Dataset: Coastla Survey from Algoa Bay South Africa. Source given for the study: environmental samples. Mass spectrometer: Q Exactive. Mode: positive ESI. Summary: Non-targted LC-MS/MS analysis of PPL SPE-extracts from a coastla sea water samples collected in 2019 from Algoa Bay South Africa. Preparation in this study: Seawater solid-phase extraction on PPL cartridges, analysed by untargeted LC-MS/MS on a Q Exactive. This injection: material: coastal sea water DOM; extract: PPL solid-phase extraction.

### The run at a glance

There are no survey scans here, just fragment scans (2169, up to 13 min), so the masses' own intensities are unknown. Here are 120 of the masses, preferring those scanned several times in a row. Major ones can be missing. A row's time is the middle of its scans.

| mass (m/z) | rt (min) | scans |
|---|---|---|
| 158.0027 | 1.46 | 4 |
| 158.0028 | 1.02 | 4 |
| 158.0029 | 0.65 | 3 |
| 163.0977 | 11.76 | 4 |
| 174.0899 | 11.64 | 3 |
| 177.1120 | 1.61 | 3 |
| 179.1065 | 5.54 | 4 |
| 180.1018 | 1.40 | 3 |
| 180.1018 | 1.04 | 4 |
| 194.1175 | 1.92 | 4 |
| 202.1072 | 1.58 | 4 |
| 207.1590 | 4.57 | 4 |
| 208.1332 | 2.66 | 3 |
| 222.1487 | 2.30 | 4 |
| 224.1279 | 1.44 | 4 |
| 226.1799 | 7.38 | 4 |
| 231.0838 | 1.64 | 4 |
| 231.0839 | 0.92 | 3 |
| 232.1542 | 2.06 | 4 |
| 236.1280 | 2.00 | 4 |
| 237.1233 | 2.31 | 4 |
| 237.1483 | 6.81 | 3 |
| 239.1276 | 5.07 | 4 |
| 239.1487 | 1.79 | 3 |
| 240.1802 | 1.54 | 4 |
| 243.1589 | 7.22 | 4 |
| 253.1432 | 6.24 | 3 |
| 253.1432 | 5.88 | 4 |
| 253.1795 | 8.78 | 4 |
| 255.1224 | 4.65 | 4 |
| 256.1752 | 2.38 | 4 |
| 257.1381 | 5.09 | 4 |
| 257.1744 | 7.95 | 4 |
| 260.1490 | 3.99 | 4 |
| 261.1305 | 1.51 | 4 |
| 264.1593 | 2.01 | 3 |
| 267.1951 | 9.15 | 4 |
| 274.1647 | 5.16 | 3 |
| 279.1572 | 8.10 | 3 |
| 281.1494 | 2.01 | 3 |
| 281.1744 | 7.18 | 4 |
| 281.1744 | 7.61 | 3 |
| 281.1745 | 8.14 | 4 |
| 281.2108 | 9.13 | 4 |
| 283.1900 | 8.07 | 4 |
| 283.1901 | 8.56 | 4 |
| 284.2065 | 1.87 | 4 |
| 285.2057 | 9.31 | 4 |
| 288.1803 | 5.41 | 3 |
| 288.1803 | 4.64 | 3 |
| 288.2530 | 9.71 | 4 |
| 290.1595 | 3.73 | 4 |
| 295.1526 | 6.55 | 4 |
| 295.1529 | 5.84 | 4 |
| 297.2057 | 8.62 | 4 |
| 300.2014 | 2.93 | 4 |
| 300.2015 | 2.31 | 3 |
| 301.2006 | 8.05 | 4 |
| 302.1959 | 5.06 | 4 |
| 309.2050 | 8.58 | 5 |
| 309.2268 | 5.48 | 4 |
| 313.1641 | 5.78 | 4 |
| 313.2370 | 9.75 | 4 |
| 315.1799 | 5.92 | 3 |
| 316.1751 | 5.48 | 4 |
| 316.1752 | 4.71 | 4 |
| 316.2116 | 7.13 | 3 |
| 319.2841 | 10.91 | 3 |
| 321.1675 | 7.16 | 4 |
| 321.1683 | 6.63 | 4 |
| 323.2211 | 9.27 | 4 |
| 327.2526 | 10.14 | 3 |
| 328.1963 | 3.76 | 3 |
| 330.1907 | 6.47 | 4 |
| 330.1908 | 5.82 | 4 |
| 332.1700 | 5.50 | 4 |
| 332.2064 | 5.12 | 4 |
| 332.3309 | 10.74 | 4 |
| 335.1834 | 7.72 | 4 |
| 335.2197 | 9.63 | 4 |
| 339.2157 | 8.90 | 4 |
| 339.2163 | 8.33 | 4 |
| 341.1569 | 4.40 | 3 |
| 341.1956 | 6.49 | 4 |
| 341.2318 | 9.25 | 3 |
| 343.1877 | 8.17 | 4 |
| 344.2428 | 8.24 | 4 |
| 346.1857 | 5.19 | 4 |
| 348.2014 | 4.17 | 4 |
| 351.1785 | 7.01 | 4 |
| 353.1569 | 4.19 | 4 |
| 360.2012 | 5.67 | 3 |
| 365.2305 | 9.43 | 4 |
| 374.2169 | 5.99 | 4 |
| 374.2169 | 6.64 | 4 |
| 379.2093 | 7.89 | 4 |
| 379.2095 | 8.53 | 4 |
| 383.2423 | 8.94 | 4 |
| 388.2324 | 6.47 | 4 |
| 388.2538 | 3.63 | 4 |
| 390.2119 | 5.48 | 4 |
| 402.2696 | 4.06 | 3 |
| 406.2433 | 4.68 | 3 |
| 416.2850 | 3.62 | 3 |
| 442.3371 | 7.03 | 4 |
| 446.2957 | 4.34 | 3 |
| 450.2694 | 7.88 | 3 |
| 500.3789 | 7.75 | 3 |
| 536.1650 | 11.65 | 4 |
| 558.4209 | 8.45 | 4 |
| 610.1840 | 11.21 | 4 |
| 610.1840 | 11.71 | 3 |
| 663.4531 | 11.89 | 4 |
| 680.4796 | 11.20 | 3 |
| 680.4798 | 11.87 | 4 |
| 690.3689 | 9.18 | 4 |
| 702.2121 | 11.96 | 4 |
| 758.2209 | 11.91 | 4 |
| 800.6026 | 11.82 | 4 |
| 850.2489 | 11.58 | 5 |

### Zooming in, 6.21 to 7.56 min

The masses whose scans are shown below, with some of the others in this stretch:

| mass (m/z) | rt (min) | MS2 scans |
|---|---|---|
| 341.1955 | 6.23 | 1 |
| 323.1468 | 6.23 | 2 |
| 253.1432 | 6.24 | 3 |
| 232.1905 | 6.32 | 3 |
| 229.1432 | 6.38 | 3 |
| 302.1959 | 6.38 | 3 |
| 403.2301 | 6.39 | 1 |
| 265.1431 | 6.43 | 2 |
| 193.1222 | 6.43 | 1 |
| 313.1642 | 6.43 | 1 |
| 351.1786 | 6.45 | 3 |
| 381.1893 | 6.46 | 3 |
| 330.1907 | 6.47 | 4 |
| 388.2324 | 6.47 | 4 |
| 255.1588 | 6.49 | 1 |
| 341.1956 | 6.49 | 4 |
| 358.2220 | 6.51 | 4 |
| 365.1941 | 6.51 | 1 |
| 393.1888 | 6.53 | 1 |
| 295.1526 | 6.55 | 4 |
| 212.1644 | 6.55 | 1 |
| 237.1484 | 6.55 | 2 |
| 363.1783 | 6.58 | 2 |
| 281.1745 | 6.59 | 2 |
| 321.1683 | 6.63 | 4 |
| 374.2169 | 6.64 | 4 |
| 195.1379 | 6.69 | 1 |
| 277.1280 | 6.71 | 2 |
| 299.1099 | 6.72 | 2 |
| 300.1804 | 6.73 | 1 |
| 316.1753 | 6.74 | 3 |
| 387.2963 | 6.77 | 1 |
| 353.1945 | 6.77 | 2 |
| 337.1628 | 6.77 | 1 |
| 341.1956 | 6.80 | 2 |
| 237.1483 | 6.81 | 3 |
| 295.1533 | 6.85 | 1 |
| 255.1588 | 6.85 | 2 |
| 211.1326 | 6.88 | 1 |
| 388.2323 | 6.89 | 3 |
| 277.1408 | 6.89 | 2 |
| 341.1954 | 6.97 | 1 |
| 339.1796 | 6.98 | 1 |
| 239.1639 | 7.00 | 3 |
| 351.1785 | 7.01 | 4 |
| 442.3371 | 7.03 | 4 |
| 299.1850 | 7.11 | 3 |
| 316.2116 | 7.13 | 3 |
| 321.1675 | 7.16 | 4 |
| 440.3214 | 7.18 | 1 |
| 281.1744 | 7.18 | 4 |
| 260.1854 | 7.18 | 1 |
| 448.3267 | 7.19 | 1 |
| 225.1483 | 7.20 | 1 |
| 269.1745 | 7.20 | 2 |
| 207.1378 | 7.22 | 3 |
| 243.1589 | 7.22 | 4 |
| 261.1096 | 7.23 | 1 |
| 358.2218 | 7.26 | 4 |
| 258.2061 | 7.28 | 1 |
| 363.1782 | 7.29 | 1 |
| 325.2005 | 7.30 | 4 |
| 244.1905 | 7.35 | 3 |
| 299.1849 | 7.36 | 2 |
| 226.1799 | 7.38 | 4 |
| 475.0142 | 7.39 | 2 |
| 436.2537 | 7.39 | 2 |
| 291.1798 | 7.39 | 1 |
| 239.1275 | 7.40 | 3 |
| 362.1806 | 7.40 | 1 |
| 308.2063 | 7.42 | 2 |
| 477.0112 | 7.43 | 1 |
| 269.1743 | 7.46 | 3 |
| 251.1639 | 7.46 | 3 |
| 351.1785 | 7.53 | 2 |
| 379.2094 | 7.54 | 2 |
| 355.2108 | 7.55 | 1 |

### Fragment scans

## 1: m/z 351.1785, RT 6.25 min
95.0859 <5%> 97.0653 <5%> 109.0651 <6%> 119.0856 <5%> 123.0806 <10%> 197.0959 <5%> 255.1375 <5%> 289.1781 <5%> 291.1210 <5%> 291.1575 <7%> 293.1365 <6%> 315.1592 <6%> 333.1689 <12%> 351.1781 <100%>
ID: Mass differences fit H2O to 333.1689, 2 H2O to 315.1592, C2H4O2 to 291.1575. Low-mass fragments fit 119.0856 C9H11+, 109.0651 C7H9O+, 97.0653 C6H9O+, 95.0859 C7H11+.

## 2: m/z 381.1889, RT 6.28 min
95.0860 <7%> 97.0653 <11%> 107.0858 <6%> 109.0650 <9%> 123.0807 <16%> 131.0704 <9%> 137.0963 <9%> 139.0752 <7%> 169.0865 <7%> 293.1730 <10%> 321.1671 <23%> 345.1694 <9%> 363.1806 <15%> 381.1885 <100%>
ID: Mass differences fit 2 H2O to 345.1694. Low-mass fragments fit 169.0865 C9H13O3+, 131.0704 C6H11O3+, 109.0650 C7H9O+, 107.0858 C8H11+, 97.0653 C6H9O+, 95.0860 C7H11+.

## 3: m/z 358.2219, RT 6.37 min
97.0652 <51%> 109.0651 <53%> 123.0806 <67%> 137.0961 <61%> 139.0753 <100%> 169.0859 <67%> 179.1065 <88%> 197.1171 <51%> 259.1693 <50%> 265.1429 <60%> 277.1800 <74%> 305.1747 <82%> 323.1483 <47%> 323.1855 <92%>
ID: Ion formula C18H32NO6+; adduct and structure open. Confidence 1.00.
Peak assignments:
97.0652 C6H9O+
109.0651 C7H9O+
139.0753 C8H11O2+
169.0859 C9H13O3+
179.1065 C11H15O2+
197.1171 C11H17O3+
259.1693 C17H23O2+
265.1429 C15H21O4+
277.1800 C17H25O3+
305.1747 C18H25O4+
323.1855 C18H27O5+

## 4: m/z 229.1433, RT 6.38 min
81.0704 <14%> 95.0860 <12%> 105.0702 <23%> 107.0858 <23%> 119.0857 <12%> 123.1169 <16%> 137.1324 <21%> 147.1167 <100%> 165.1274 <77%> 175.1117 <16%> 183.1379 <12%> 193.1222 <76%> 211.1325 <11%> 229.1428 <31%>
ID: Level 3: C12H20O4 | [M+H]+ | FA 12:2;O2 or isomer.
Peak assignments:
81.0704 C6H9+
95.0860 C7H11+
105.0702 C8H9+
107.0858 C8H11+
119.0857 C9H11+
123.1169 C9H15+
137.1324 C10H17+
147.1167 C11H15+
165.1274 C11H17O+
175.1117 C12H15O+
183.1379 C11H19O2+
193.1222 C12H17O2+
229.1428 C12H21O4+ (precursor)

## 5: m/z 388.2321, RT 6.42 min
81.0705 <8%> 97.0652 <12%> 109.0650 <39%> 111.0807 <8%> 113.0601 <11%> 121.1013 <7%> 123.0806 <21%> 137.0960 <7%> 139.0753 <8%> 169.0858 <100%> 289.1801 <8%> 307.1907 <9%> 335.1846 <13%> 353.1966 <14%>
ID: C19H34NO7+; most likely C19H30O7 as [M+NH4]+. No structure assigned. Confidence 0.94.
Peak assignments:
81.0705 C6H9+
97.0652 C6H9O+
109.0650 C7H9O+
111.0807 C7H11O+
113.0601 C6H9O2+
139.0753 C8H11O2+
169.0858 C9H13O3+
289.1801 C18H25O3+
307.1907 C18H27O4+
353.1966 C19H29O6+

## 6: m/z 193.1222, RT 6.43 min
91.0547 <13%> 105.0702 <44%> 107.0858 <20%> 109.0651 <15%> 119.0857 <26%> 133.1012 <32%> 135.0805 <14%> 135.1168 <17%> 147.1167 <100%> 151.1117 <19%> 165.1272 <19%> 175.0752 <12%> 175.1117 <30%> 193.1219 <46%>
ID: Appears at about the same time as scan 4, and the two masses fit one molecule, C12H20O4, as [M+H]+ there and [M+H-2H2O]+ here. So this ion is probably C12H17O2+.
Peak assignments:
91.0547 C7H7+
105.0702 C8H9+
107.0858 C8H11+
109.0651 C7H9O+
119.0857 C9H11+
133.1012 C10H13+
135.0805 C9H11O+
135.1168 C10H15+
147.1167 C11H15+
151.1117 C10H15O+
165.1272 C11H17O+
175.1117 C12H15O+
193.1219 C12H17O2+ (precursor)

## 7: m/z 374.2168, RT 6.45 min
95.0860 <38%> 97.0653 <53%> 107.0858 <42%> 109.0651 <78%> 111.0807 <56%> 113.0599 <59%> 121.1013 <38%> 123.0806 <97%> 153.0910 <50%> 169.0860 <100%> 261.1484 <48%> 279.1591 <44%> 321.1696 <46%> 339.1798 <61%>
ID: C18H32NO7+; most likely C18H28O7 as [M+NH4]+. No structure assigned. Confidence 0.97.
Peak assignments:
95.0860 C7H11+
97.0653 C6H9O+
107.0858 C8H11+
109.0651 C7H9O+
111.0807 C7H11O+
113.0599 C6H9O2+
153.0910 C9H13O2+
169.0860 C9H13O3+
261.1484 C16H21O3+
279.1591 C16H23O4+
321.1696 C18H25O5+
339.1798 C18H27O6+

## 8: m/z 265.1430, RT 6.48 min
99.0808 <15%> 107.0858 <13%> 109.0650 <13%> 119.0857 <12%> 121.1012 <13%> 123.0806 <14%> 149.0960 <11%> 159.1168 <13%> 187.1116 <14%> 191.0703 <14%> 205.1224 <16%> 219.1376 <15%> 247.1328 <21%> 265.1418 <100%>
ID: Mass differences fit H2O to 247.1328, CH2O2 to 219.1376, C2H4O2 to 205.1224, C6H10O4 to 119.0857. Low-mass fragments fit 159.1168 C12H15+, 149.0960 C10H13O+, 119.0857 C9H11+, 109.0650 C7H9O+, 107.0858 C8H11+, 99.0808 C6H11O+.

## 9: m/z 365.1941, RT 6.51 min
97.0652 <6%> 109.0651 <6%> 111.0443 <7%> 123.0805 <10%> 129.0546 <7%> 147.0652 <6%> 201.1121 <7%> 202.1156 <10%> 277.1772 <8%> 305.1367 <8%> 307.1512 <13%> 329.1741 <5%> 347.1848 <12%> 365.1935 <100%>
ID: Mass differences fit H2O to 347.1848, 2 H2O to 329.1741. Low-mass fragments fit 147.0652 C6H11O4+, 129.0546 C6H9O3+, 111.0443 C6H7O2+, 109.0651 C7H9O+, 97.0652 C6H9O+.

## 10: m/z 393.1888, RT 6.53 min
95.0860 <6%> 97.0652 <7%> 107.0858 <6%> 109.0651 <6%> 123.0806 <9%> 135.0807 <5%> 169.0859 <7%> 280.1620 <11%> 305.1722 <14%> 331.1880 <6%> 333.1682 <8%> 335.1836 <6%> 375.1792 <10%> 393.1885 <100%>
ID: Appears at about the same time as scan 5, and the two masses fit one molecule, C19H30O7, as [M+NH4]+ there and [M+Na]+ here. The ion is then C19H30NaO7+.
Peak assignments:
95.0860 C7H11+
97.0652 C6H9O+
107.0858 C8H11+
109.0651 C7H9O+
135.0807 C9H11O+
169.0859 C9H13O3+
305.1722 C16H26NaO4+
331.1880 C18H28NaO4+
333.1682 C17H26NaO5+
335.1836 C17H28NaO5+
375.1792 C19H28NaO6+
393.1885 C19H30NaO7+ (precursor)

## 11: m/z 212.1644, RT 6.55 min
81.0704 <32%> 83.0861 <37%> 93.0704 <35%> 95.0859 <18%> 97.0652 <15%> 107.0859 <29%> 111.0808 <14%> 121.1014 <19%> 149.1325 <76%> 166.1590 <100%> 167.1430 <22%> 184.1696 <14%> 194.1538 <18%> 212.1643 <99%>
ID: Ion formula C12H22NO2+; adduct and structure open. Confidence 1.00.
Peak assignments:
81.0704 C6H9+
83.0861 C6H11+
93.0704 C7H9+
95.0859 C7H11+
97.0652 C6H9O+
107.0859 C8H11+
111.0808 C7H11O+
149.1325 C11H17+
166.1590 C11H20N+
167.1430 C11H19O+
184.1696 C11H22NO+
194.1538 C12H20NO+
212.1643 C12H22NO2+ (precursor)

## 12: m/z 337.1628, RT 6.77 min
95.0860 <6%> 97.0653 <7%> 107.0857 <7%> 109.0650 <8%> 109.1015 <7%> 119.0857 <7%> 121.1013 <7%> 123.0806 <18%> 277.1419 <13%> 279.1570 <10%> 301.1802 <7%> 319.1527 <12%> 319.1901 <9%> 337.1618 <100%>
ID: Ion formula probably C16H26NaO6+. The call may need more than this one scan. Confidence 0.52.
Peak assignments:
95.0860 C7H11+
97.0653 C6H9O+
107.0857 C8H11+
109.0650 C7H9O+
109.1015 C8H13+
119.0857 C9H11+
277.1419 C14H22NaO4+
279.1570 C14H24NaO4+
319.1527 C16H24NaO5+
337.1618 C16H26NaO6+ (precursor)

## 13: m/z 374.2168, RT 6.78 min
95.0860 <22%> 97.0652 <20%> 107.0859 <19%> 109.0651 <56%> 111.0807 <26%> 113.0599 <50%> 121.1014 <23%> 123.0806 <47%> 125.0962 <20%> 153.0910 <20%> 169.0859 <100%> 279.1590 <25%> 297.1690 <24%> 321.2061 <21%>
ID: C18H32NO7+; most likely C18H28O7 as [M+NH4]+. No structure assigned. Confidence 0.78.
Peak assignments:
95.0860 C7H11+
97.0652 C6H9O+
107.0859 C8H11+
109.0651 C7H9O+
111.0807 C7H11O+
113.0599 C6H9O2+
125.0962 C8H13O+
153.0910 C9H13O2+
169.0859 C9H13O3+
279.1590 C16H23O4+

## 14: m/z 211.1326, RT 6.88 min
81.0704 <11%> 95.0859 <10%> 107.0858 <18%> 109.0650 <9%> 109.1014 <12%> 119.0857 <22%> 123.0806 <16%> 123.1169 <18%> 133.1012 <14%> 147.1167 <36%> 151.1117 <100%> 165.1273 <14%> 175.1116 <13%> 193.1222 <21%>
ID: C12H19O3+; most likely C12H18O3 as [M+H]+. No structure assigned. Confidence 0.86.
Peak assignments:
81.0704 C6H9+
95.0859 C7H11+
107.0858 C8H11+
109.0650 C7H9O+
109.1014 C8H13+
119.0857 C9H11+
123.1169 C9H15+
133.1012 C10H13+
147.1167 C11H15+
151.1117 C10H15O+
165.1273 C11H17O+
175.1116 C12H15O+
193.1222 C12H17O2+

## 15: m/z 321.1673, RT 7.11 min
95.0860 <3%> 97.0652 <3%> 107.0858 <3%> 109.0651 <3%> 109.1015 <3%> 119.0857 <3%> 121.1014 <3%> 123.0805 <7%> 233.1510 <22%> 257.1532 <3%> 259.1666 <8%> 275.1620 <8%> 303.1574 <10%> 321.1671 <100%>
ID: C16H26NaO5+; most likely C16H26O5 as [M+Na]+. No structure assigned. Confidence 0.95.
Peak assignments:
95.0860 C7H11+
97.0652 C6H9O+
107.0858 C8H11+
109.0651 C7H9O+
109.1015 C8H13+
119.0857 C9H11+
233.1510 C13H22NaO2+
259.1666 C15H24NaO2+
275.1620 C15H24NaO3+
303.1574 C16H24NaO4+
321.1671 C16H26NaO5+ (precursor)
Chance of each structure for C16H26O5 [M+Na]+:
CC1CCC2(C)C(C)C(O)OC3OC4(C)CCC1C32OO4: 0.13
CC1CCC2C(C)C(O)OC3OC4(C)CCC1C32COO4: 0.07
CC1CCC2C(C)C(O)OC3OC4(C)CCCC1C32OO4: 0.03
other: 0.77

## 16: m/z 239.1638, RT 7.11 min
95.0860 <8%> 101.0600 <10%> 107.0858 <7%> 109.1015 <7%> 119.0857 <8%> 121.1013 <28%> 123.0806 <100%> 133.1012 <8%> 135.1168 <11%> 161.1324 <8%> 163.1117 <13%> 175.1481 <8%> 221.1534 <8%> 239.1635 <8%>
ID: C14H23O3+; most likely C14H22O3 as [M+H]+. No structure assigned. Confidence 0.83.
Peak assignments:
95.0860 C7H11+
101.0600 C5H9O2+
107.0858 C8H11+
109.1015 C8H13+
119.0857 C9H11+
133.1012 C10H13+
135.1168 C10H15+
161.1324 C12H17+
163.1117 C11H15O+
175.1481 C13H19+
221.1534 C14H21O2+
239.1635 C14H23O3+ (precursor)

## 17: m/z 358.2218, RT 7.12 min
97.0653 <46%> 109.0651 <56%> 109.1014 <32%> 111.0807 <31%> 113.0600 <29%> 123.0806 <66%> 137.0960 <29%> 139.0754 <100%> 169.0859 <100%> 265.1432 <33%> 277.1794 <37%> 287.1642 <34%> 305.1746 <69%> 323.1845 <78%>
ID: C18H32NO6+; most likely C18H28O6 as [M+NH4]+. No structure assigned. Confidence 0.98.
Peak assignments:
97.0653 C6H9O+
109.0651 C7H9O+
109.1014 C8H13+
111.0807 C7H11O+
113.0600 C6H9O2+
139.0754 C8H11O2+
169.0859 C9H13O3+
265.1432 C15H21O4+
277.1794 C17H25O3+
287.1642 C18H23O3+
305.1746 C18H25O4+

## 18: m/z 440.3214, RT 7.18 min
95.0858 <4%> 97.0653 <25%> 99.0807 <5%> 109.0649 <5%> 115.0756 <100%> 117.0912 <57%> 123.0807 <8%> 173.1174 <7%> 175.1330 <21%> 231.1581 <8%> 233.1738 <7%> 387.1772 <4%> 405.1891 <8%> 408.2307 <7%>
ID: C21H46NO8+; most likely C21H42O8 as [M+NH4]+. No structure assigned. Confidence 0.95. Class: Organooxygen compounds.
Peak assignments:
95.0858 C7H11+
97.0653 C6H9O+
99.0807 C6H11O+
109.0649 C7H9O+
115.0756 C6H11O2+
117.0912 C6H13O2+
173.1174 C9H17O3+
175.1330 C9H19O3+

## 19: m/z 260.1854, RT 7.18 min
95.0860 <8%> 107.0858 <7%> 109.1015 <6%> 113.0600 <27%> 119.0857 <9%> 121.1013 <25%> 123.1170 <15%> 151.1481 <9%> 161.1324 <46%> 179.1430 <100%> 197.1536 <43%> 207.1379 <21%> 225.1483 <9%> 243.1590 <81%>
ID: C13H26NO4+; most likely C13H22O4 as [M+NH4]+. No structure assigned. Confidence 0.97.
Peak assignments:
95.0860 C7H11+
107.0858 C8H11+
109.1015 C8H13+
113.0600 C6H9O2+
119.0857 C9H11+
123.1170 C9H15+
151.1481 C11H19+
161.1324 C12H17+
179.1430 C12H19O+
197.1536 C12H21O2+
207.1379 C13H19O2+
225.1483 C13H21O3+
243.1590 C13H23O4+

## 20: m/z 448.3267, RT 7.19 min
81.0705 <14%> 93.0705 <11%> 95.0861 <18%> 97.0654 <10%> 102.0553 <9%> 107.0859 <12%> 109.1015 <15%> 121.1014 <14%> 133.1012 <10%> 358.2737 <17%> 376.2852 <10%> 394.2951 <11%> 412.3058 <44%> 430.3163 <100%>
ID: C23H46NO7+; most likely C23H45NO7 as [M+H]+. No structure assigned. Confidence 0.74.
Peak assignments:
81.0705 C6H9+
93.0705 C7H9+
95.0861 C7H11+
97.0654 C6H9O+
102.0553 C4H8NO2+
107.0859 C8H11+
109.1015 C8H13+
133.1012 C10H13+
358.2737 C23H36NO2+
376.2852 C23H38NO3+
394.2951 C23H40NO4+
412.3058 C23H42NO5+
430.3163 C23H44NO6+
Chance of each structure for C23H45NO7 [M+H]+:
CC(O)(CCCCCCCCCCCCCC1OC(O)C(N)C(O)C1O)CCC(=O)O: 0.15
other: 0.85

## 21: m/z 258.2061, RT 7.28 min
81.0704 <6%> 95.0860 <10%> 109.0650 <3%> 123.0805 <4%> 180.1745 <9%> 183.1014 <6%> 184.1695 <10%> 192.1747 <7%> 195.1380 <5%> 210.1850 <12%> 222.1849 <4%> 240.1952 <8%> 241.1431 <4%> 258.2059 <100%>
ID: Ion formula C14H28NO3+; adduct and structure open. Confidence 0.99.
Peak assignments:
81.0704 C6H9+
95.0860 C7H11+
109.0650 C7H9O+
180.1745 C12H22N+
184.1695 C11H22NO+
192.1747 C13H22N+
195.1380 C12H19O2+
210.1850 C13H24NO+
222.1849 C14H24NO+
258.2059 C14H28NO3+ (precursor)

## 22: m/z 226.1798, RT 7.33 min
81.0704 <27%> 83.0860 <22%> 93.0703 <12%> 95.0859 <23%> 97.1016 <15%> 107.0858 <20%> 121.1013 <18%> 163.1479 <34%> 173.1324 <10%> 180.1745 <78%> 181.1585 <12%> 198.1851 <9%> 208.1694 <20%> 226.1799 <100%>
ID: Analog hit: Brassylic acid | O=C(O)CCCCCCCCCCCC(=O)O | [M+H-H2O]+ | delta -0.9840 | +HN -O. Ion formula C13H24NO2+. Reads as O replaced by NH (such as acid to amide). The link is tentative.
Peak assignments:
81.0704 C6H9+
83.0860 C6H11+
93.0703 C7H9+
95.0859 C7H11+
97.1016 C7H13+
107.0858 C8H11+
163.1479 C12H19+
173.1324 C13H17+
180.1745 C12H22N+
181.1585 C12H21O+
208.1694 C13H22NO+
226.1799 C13H24NO2+ (precursor)

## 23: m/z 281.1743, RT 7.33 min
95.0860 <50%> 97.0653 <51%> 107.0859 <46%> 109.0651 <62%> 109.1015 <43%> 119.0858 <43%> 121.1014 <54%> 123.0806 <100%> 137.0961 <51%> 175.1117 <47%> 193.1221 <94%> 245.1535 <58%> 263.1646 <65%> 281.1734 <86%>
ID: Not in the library, but it fragments like 1,7,7-Trimethyl-1,2,3,3a,5a,6,7,8-Octahydrocyclopenta[c]pentalene-4-Carboxylic Acid (CC1CCC2C(C(=O)O)=CC3CC(C)(C)CC132) offset by +46.0055 = +CH2O2. Formula C16H24O4, [M+H]+. The link is tentative.
Peak assignments:
95.0860 C7H11+
97.0653 C6H9O+
107.0859 C8H11+
109.1015 C8H13+
119.0858 C9H11+
175.1117 C12H15O+
193.1221 C12H17O2+
245.1535 C16H21O2+
263.1646 C16H23O3+
281.1734 C16H25O4+ (precursor)

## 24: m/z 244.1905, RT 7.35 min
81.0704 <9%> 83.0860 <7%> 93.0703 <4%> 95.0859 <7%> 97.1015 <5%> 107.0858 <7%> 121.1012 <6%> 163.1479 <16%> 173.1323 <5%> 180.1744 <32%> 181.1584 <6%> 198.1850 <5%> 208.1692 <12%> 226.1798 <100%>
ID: C13H26NO3+; most likely C13H25NO3 as [M+H]+. No structure assigned. Confidence 0.99. Class: Fatty Acyls.
Peak assignments:
81.0704 C6H9+
83.0860 C6H11+
95.0859 C7H11+
97.1015 C7H13+
107.0858 C8H11+
163.1479 C12H19+
173.1323 C13H17+
180.1744 C12H22N+
181.1584 C12H21O+
198.1850 C12H24NO+
208.1692 C13H22NO+
226.1798 C13H24NO2+
Chance of each structure for C13H25NO3 [M+H]+:
13-amino-13-oxotridecanoic acid, NC(=O)CCCCCCCCCCCC(=O)O (in silico): 0.21
other: 0.79

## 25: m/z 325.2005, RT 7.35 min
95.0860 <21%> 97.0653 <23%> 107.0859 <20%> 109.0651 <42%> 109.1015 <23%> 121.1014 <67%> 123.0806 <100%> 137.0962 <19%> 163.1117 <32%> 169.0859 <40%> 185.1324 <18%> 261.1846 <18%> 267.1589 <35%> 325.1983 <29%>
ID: Ion formula C18H29O5+; adduct and structure open. Confidence 0.99.
Peak assignments:
95.0860 C7H11+
97.0653 C6H9O+
107.0859 C8H11+
109.0651 C7H9O+
109.1015 C8H13+
163.1117 C11H15O+
169.0859 C9H13O3+
261.1846 C17H25O2+
267.1589 C15H23O4+
325.1983 C18H29O5+ (precursor)

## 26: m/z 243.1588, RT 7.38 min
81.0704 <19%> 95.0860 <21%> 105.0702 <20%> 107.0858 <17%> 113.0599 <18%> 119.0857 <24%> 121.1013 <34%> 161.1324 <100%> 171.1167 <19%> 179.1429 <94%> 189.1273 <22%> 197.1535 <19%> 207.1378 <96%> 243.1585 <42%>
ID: Elutes with scan 19, and together they fit one molecule, C13H22O4, as [M+NH4]+ there and [M+H]+ here. That would make the ion C13H23O4+.
Peak assignments:
81.0704 C6H9+
95.0860 C7H11+
105.0702 C8H9+
107.0858 C8H11+
113.0599 C6H9O2+
119.0857 C9H11+
161.1324 C12H17+
171.1167 C13H15+
179.1429 C12H19O+
189.1273 C13H17O+
197.1535 C12H21O2+
207.1378 C13H19O2+
243.1585 C13H23O4+ (precursor)

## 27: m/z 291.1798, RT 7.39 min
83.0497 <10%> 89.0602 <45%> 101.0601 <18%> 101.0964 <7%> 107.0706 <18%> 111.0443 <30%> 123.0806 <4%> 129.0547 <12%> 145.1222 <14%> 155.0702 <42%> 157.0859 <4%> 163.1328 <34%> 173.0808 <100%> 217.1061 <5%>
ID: C14H27O6+; most likely C14H26O6 as [M+H]+. No structure assigned. Confidence 0.97.
Peak assignments:
83.0497 C5H7O+
89.0602 C4H9O2+
101.0601 C5H9O2+
101.0964 C6H13O+
107.0706 C4H11O3+
111.0443 C6H7O2+
129.0547 C6H9O3+
145.1222 C8H17O2+
155.0702 C8H11O3+
157.0859 C8H13O3+
163.1328 C8H19O3+
173.0808 C8H13O4+
Chance of each structure for C14H26O6 [M+H]+:
6-[2-(2-butoxyethoxy)ethoxy]-6-oxohexanoic acid, CCCCOCCOCCOC(=O)CCCCC(=O)O: 0.46
other: 0.54

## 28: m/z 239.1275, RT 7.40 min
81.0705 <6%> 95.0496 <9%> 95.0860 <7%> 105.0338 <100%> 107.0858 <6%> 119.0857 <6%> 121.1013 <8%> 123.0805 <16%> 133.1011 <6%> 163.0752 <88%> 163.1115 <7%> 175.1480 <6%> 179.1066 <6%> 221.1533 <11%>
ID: C13H19O4+; most likely C13H18O4 as [M+H]+. No structure assigned. Confidence 0.94. Class: Benzene and substituted derivatives.
Peak assignments:
81.0705 C6H9+
95.0496 C6H7O+
95.0860 C7H11+
105.0338 C7H5O+
107.0858 C8H11+
119.0857 C9H11+
133.1011 C10H13+
163.0752 C10H11O2+
163.1115 C11H15O+
179.1066 C11H15O2+

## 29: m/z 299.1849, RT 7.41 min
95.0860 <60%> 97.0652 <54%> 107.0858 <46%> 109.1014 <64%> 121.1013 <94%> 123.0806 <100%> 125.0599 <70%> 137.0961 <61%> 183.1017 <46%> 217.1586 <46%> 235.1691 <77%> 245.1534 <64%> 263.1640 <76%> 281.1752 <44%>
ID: Ion formula C16H27O5+; adduct and structure open. Confidence 1.00.
Peak assignments:
95.0860 C7H11+
97.0652 C6H9O+
107.0858 C8H11+
109.1014 C8H13+
125.0599 C7H9O2+
183.1017 C10H15O3+
217.1586 C15H21O+
235.1691 C15H23O2+
245.1534 C16H21O2+
263.1640 C16H23O3+
281.1752 C16H25O4+

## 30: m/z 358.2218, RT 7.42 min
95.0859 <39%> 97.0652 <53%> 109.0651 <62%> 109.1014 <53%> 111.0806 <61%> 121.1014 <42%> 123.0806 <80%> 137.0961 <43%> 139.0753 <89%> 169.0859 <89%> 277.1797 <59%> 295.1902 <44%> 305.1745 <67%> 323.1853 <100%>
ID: Ion formula C18H32NO6+; adduct and structure open. Confidence 1.00.
Peak assignments:
95.0859 C7H11+
97.0652 C6H9O+
109.0651 C7H9O+
109.1014 C8H13+
111.0806 C7H11O+
139.0753 C8H11O2+
169.0859 C9H13O3+
277.1797 C17H25O3+
295.1902 C17H27O4+
305.1745 C18H25O4+
323.1853 C18H27O5+

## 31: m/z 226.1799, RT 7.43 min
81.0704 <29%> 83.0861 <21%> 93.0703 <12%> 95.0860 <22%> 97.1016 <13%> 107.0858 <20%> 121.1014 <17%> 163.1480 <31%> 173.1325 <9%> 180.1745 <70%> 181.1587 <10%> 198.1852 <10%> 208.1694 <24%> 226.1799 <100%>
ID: Appears at about the same time as scan 24, and together they fit one molecule, C13H25NO3, as [M+H]+ there and [M+H-H2O]+ here. So this ion is probably C13H24NO2+.
Peak assignments:
81.0704 C6H9+
83.0861 C6H11+
93.0703 C7H9+
95.0860 C7H11+
97.1016 C7H13+
107.0858 C8H11+
163.1480 C12H19+
173.1325 C13H17+
180.1745 C12H22N+
181.1587 C12H21O+
208.1694 C13H22NO+
226.1799 C13H24NO2+ (precursor)

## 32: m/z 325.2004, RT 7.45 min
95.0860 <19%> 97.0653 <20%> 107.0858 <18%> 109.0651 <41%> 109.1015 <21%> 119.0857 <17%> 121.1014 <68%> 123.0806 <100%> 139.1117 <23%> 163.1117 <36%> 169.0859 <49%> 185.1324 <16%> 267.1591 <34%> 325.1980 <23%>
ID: Ion formula C18H29O5+; adduct and structure open. Confidence 0.99.
Peak assignments:
95.0860 C7H11+
97.0653 C6H9O+
107.0858 C8H11+
109.0651 C7H9O+
109.1015 C8H13+
119.0857 C9H11+
139.1117 C9H15O+
163.1117 C11H15O+
169.0859 C9H13O3+
267.1591 C15H23O4+
325.1980 C18H29O5+ (precursor)

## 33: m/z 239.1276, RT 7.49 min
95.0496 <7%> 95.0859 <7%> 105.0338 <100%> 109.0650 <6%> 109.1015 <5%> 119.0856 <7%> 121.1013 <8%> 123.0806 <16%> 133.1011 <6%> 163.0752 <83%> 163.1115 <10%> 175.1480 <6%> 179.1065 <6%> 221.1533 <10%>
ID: C13H19O4+; most likely C13H18O4 as [M+H]+. No structure assigned. Confidence 0.94. Class: Benzene and substituted derivatives.
Peak assignments:
95.0496 C6H7O+
95.0859 C7H11+
105.0338 C7H5O+
109.0650 C7H9O+
109.1015 C8H13+
119.0856 C9H11+
133.1011 C10H13+
163.0752 C10H11O2+
163.1115 C11H15O+
179.1065 C11H15O2+

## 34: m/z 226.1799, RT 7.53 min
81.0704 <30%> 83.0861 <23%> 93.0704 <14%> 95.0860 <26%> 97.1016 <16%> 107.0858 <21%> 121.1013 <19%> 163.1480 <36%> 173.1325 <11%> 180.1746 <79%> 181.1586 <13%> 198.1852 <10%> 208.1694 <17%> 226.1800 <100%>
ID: Appears at about the same time as scan 24, and the two masses fit one molecule, C13H25NO3, as [M+H]+ there and [M+H-H2O]+ here. So this ion is probably C13H24NO2+.
Peak assignments:
81.0704 C6H9+
83.0861 C6H11+
93.0704 C7H9+
95.0860 C7H11+
97.1016 C7H13+
107.0858 C8H11+
163.1480 C12H19+
173.1325 C13H17+
180.1746 C12H22N+
181.1586 C12H21O+
208.1694 C13H22NO+
226.1800 C13H24NO2+ (precursor)

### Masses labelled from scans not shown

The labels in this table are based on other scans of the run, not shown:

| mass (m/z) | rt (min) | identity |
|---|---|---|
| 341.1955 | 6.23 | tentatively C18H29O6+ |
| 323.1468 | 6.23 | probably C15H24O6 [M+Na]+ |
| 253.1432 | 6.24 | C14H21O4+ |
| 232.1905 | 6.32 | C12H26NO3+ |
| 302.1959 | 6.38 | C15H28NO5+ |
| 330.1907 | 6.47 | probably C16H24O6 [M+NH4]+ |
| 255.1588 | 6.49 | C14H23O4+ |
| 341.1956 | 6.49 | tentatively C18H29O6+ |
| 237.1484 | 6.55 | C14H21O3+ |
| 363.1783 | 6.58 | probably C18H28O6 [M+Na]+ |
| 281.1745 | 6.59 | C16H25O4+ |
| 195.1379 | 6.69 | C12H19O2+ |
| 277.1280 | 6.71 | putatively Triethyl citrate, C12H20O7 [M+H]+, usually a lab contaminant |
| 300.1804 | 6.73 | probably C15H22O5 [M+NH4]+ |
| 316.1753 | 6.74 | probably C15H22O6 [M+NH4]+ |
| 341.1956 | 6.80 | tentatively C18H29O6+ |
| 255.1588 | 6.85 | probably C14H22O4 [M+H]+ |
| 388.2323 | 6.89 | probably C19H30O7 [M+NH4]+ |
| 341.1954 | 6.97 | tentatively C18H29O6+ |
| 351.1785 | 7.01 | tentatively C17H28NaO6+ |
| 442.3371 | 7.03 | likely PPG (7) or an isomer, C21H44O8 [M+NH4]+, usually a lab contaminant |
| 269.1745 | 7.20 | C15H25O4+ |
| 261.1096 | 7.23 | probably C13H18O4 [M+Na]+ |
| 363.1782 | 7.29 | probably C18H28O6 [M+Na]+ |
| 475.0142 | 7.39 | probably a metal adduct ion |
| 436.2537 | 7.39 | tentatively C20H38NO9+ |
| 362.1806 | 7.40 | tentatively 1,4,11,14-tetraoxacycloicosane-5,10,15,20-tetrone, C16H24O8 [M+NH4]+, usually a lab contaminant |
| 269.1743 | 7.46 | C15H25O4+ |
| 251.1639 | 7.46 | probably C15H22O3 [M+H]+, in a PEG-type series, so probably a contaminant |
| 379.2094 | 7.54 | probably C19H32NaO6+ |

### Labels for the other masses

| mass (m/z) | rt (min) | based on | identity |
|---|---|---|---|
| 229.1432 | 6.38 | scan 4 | tentatively FA 12:2;O2 or an isomer, C12H20O4 [M+H]+ |
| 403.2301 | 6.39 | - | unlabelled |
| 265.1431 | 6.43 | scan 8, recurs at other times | unlabelled (perhaps background, or a peak's tail) |
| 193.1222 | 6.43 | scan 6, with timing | probably [M+H-2H2O]+ of the molecule that gives 229.1432 (tentatively FA 12:2;O2 or an isomer) |
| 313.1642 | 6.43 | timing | probably [M+H]+ of the molecule that gives 330.1907 (C16H24O6) |
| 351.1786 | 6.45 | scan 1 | unlabelled |
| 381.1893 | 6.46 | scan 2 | unlabelled |
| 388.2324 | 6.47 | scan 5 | probably C19H30O7 [M+NH4]+ |
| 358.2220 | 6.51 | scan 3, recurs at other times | C18H32NO6+ (perhaps background, or a peak's tail) |
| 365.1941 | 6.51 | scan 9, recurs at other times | unlabelled (perhaps background, or a peak's tail) |
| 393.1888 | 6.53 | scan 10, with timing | probably [M+Na]+ of the molecule that gives 388.2324 (C19H30O7) |
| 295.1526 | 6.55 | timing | probably [M+H-H2O]+ of the molecule that gives 330.1907 (C16H24O6) |
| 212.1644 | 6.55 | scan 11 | C12H22NO2+ |
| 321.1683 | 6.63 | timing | probably [M+H-2H2O]+ of the molecule that gives 374.2169 (C18H28O7) |
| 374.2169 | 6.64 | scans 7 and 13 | probably C18H28O7 [M+NH4]+ |
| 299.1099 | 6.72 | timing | probably [M+Na]+ of the molecule that gives 277.1280 (putatively Triethyl citrate), usually a lab contaminant |
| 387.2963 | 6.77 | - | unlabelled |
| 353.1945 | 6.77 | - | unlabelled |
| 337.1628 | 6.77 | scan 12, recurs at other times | tentatively C16H26NaO6+ (perhaps background, or a peak's tail) |
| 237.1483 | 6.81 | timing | probably [M+H-H2O]+ of the molecule that gives 255.1588 (C14H22O4) |
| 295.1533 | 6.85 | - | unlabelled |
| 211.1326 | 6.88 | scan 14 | probably C12H18O3 [M+H]+ |
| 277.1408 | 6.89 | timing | probably [M+Na]+ of the molecule that gives 255.1588 (C14H22O4) |
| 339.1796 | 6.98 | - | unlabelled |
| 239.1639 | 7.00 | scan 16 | probably C14H22O3 [M+H]+ |
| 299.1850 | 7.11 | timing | probably [M+H]+ of the molecule that gives 321.1675 (C16H26O5) |
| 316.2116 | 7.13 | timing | probably [M+NH4]+ of the molecule that gives 321.1675 (C16H26O5) |
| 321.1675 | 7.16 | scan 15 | probably C16H26O5 [M+Na]+ |
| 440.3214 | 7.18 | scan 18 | probably C21H42O8 [M+NH4]+ |
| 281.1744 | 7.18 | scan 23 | probably C16H24O4 [M+H]+ |
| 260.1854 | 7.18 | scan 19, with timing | probably [M+NH4]+ of the molecule that gives 243.1589 (C13H22O4) |
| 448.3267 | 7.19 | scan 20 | probably C23H45NO7 [M+H]+ |
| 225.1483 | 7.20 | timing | probably [M+H-H2O]+ of the molecule that gives 243.1589 (C13H22O4) |
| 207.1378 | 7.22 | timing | probably [M+H-2H2O]+ of the molecule that gives 243.1589 (C13H22O4) |
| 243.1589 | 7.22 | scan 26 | probably C13H22O4 [M+H]+ |
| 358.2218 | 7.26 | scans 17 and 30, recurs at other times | probably C18H28O6 [M+NH4]+ (perhaps background, or a peak's tail) |
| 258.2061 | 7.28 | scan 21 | C14H28NO3+ |
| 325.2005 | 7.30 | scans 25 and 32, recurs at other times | C18H29O5+ (perhaps background, or a peak's tail) |
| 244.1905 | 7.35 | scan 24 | probably C13H25NO3 [M+H]+ |
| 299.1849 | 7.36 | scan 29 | C16H27O5+ |
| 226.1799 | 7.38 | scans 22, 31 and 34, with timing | probably [M+H-H2O]+ of the molecule that gives 244.1905 (C13H25NO3) |
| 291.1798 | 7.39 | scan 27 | probably C14H26O6 [M+H]+ |
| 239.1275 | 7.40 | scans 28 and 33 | probably C13H18O4 [M+H]+ |
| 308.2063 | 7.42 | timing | probably [M+NH4]+ of the molecule that gives 291.1798 (C14H26O6) |
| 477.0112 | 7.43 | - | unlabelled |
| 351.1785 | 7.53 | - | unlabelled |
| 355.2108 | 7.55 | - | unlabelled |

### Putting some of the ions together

- At 6.38 min, 2 masses probably come from one molecule, tentatively FA 12:2;O2 or an isomer (C12H20O4): 229.1432 [M+H]+ and 193.1222 [M+H-2H2O]+.
- At 6.47 min, 3 masses probably come from one molecule, C16H24O6: 330.1907 [M+NH4]+, 313.1642 [M+H]+ and 295.1526 [M+H-H2O]+.
- At 6.47 min, 2 masses probably come from one molecule, C19H30O7: 388.2324 [M+NH4]+ and 393.1888 [M+Na]+.
- At 6.64 min, 2 masses probably come from one molecule, C18H28O7: 374.2169 [M+NH4]+ and 321.1683 [M+H-2H2O]+.
- At 6.71 min, 2 masses probably come from one molecule, putatively Triethyl citrate (C12H20O7), usually a lab contaminant: 277.1280 [M+H]+ and 299.1099 [M+Na]+.
- At 6.85 min, 3 masses probably come from one molecule, C14H22O4: 255.1588 [M+H]+, 277.1408 [M+Na]+ and 237.1483 [M+H-H2O]+.
- At 7.16 min, 3 masses probably come from one molecule, C16H26O5: 321.1675 [M+Na]+, 299.1850 [M+H]+ and 316.2116 [M+NH4]+.
- At 7.22 min, 4 masses probably come from one molecule, C13H22O4: 243.1589 [M+H]+, 260.1854 [M+NH4]+, 225.1483 [M+H-H2O]+ and 207.1378 [M+H-2H2O]+.
- At 7.35 min, 2 masses probably come from one molecule, C13H25NO3: 244.1905 [M+H]+ and 226.1799 [M+H-H2O]+.
- At 7.39 min, 2 masses probably come from one molecule, C14H26O6: 291.1798 [M+H]+ and 308.2063 [M+NH4]+.